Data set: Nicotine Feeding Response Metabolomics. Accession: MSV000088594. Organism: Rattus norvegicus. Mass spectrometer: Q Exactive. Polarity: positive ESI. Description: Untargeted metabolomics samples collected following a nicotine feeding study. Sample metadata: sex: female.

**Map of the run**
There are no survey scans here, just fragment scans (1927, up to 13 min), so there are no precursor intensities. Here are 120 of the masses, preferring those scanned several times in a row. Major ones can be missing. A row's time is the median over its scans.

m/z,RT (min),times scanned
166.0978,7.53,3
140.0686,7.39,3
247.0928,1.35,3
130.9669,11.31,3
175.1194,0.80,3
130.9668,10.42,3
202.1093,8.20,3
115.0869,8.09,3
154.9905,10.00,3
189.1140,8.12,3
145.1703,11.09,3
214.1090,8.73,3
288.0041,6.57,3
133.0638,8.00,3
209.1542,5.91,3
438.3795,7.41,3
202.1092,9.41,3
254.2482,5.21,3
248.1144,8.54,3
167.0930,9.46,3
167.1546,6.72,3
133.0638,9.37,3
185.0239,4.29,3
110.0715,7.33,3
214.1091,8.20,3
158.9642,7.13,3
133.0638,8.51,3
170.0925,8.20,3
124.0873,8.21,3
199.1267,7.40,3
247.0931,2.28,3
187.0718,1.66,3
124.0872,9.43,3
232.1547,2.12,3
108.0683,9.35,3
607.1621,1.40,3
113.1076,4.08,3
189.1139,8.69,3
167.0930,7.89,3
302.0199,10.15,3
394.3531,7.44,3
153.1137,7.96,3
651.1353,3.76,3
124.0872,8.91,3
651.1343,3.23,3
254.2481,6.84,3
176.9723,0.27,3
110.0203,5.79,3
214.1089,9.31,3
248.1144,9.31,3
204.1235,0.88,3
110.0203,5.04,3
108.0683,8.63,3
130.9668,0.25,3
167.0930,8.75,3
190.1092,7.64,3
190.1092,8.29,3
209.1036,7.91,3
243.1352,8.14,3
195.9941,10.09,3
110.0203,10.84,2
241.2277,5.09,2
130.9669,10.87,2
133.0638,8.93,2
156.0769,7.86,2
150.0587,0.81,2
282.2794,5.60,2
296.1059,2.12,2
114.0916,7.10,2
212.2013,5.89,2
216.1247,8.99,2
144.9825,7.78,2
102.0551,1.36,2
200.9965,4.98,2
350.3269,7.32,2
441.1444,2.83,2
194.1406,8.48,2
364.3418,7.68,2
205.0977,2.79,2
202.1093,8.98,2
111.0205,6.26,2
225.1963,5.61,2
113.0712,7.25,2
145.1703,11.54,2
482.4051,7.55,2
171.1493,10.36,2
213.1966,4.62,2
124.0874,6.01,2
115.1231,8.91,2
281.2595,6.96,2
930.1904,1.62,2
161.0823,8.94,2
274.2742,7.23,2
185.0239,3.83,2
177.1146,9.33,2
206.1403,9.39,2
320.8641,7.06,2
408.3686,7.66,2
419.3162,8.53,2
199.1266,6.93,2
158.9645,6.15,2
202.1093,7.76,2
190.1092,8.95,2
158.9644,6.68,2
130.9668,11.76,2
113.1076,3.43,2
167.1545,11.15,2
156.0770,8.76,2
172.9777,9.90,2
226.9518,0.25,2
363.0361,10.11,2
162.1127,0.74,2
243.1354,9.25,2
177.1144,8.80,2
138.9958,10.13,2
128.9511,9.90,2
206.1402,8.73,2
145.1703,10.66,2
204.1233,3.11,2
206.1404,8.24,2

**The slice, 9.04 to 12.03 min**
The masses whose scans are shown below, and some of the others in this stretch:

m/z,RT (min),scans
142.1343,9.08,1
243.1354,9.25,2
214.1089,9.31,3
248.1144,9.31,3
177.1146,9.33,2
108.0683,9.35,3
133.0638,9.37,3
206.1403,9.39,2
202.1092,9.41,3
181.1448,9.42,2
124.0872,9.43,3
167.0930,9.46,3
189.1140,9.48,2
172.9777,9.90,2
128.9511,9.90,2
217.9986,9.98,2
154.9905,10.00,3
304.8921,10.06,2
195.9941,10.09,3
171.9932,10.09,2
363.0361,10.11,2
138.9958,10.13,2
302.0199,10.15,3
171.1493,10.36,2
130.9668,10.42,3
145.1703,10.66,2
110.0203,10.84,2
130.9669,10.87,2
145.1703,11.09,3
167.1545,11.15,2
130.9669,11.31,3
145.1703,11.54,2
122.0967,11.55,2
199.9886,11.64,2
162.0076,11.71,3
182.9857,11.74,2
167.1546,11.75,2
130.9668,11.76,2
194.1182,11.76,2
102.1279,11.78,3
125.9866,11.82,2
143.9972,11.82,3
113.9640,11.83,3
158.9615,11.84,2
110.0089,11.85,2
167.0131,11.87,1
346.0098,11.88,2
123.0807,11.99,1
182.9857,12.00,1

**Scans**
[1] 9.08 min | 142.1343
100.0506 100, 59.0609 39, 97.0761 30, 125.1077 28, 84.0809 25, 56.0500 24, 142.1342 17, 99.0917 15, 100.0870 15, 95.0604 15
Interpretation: The ion is C7H16N3+.
Fragment ions:
- 142.1342 = C7H16N3+ (precursor)
- 125.1077 = C7H13N2+
- 100.0870 = C4H10N3+
- 99.0917 = C5H11N2+
- 97.0761 = C5H9N2+
- 84.0809 = C5H10N+
- 59.0609 = C2H7N2+
- 56.0500 = C3H6N+

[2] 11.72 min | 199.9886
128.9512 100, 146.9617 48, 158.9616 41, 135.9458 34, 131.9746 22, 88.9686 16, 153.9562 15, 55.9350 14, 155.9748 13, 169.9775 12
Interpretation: Reads as inorganic or metal-containing ion.

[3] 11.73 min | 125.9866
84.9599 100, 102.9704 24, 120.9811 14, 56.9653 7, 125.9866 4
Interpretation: Probably not a sample metabolite as such: calcium adduct ion, CaC3H4NO2+.

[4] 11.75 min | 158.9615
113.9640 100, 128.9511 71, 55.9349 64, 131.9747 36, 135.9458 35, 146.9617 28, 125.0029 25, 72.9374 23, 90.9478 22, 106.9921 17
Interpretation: Reads as salt cluster ion.

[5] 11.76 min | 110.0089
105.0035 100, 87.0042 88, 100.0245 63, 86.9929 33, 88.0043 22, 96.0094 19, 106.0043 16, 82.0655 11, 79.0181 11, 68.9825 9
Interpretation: Probably not a sample metabolite as such: magnesium adduct ion, MgC3H4NO2+.

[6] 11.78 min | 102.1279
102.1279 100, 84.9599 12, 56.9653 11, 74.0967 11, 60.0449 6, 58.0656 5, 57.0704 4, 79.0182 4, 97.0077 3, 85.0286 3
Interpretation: Likely formula C6H15N ([M+H]+, ion C6H16N+).

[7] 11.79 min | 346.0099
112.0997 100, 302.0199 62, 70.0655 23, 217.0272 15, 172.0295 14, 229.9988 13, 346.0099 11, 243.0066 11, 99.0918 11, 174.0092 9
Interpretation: Losses from the precursor: CO2 to 302.0199. Small ions: 99.0918 C5H11N2+, 70.0655 C4H8N+. Commonly read as 70.0655 (proline immonium), though other structures fit.

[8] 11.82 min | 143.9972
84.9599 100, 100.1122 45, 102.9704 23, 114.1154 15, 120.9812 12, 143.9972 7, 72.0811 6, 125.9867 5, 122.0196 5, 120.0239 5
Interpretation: No annotation.

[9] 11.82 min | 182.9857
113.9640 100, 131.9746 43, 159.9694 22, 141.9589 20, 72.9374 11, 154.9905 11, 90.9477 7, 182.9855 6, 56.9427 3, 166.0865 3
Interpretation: Reads as inorganic or metal-containing ion.

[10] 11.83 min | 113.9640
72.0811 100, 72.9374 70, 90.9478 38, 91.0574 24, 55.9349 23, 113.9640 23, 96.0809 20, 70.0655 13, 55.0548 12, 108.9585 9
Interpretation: Probably not a sample metabolite as such: iron adduct ion, FeC2H4NO+. This scan alone may not settle the call.

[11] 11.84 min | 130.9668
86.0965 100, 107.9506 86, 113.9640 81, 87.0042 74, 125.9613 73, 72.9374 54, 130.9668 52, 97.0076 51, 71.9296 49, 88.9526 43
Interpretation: Probably not a sample metabolite as such: iron adduct ion, FeC2H5NO2+.

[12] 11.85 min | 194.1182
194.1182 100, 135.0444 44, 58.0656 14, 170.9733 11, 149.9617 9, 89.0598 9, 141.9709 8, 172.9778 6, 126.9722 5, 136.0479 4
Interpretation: Likely formula C11H15NO2 ([M+H]+, ion C11H16NO2+). This scan alone may not settle the call.
Chance of each structure for C11H15NO2 [M+H]+:
- Butyl 4-aminobenzoate, CCCCOC(=O)c1ccc(N)cc1: 15%
- something else: 85%
Fragment ions:
- 194.1182 = C11H16NO2+ (precursor)
- 135.0444 = C8H7O2+
- 58.0656 = C3H8N+

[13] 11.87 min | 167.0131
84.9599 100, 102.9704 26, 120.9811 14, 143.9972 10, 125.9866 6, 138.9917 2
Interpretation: Reads as inorganic or metal-containing ion.

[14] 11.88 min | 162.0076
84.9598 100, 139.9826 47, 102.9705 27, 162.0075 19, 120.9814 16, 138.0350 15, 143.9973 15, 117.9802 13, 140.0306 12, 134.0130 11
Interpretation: Reads as inorganic or metal-containing ion.

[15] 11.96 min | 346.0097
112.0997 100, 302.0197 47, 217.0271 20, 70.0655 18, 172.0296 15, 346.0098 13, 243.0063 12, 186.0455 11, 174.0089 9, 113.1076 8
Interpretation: Losses from the precursor: CO2 to 302.0197. Small ions: 113.1076 C6H13N2+, 70.0655 C4H8N+. Commonly read as 70.0655 (proline immonium), though other structures fit.

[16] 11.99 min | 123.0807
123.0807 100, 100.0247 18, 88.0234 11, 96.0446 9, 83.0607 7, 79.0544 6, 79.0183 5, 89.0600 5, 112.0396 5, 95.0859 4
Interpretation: Best ion formula, uncertain: C8H11O+.

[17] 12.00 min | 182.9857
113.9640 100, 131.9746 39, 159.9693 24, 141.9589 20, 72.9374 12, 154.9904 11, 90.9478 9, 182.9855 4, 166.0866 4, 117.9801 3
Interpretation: Reads as inorganic or metal-containing ion.

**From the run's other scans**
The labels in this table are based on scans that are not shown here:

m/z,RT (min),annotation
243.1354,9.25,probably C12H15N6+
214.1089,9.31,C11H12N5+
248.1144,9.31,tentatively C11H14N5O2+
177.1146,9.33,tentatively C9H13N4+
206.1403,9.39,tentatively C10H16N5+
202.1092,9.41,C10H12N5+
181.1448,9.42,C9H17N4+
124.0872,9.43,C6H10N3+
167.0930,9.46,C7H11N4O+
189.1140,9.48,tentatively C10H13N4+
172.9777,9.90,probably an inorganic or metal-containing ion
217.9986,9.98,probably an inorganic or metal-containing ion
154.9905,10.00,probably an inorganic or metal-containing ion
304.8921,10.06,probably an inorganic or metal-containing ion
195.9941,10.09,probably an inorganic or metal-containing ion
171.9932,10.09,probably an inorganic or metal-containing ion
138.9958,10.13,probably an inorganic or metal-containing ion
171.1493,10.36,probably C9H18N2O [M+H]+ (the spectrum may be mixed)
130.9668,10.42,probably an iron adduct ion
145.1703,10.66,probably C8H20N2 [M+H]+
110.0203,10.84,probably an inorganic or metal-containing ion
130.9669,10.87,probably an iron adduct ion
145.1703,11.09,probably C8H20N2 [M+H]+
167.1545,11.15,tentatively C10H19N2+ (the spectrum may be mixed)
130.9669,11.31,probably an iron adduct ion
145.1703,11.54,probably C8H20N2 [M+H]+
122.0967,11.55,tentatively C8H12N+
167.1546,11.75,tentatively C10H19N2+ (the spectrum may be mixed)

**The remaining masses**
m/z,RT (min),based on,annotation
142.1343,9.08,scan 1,C7H16N3+
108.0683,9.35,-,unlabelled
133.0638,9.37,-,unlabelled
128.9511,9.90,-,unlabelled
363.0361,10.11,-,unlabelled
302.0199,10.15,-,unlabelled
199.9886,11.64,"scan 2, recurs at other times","probably an inorganic or metal-containing ion (perhaps background, or a peak's tail)"
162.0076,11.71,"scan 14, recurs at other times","probably an inorganic or metal-containing ion (perhaps background, or a peak's tail)"
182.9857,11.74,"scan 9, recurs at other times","probably an inorganic or metal-containing ion (perhaps background, or a peak's tail)"
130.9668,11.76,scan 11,probably an iron adduct ion
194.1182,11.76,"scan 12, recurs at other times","probably C11H15NO2 [M+H]+ (perhaps background, or a peak's tail)"
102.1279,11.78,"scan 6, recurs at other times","probably C6H15N [M+H]+ (perhaps background, or a peak's tail)"
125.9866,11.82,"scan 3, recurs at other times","probably a calcium adduct ion (perhaps background, or a peak's tail)"
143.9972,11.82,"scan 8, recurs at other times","unlabelled (perhaps background, or a peak's tail)"
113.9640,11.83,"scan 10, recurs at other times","probably an iron adduct ion (perhaps background, or a peak's tail)"
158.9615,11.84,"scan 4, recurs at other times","probably a salt cluster ion (perhaps background, or a peak's tail)"
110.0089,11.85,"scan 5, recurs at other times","probably a magnesium adduct ion (perhaps background, or a peak's tail)"
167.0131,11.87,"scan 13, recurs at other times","probably an inorganic or metal-containing ion (perhaps background, or a peak's tail)"
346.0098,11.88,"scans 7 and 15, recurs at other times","unlabelled (perhaps background, or a peak's tail)"
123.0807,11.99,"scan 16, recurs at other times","tentatively C8H11O+ (perhaps background, or a peak's tail)"
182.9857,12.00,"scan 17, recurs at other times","probably an inorganic or metal-containing ion (perhaps background, or a peak's tail)"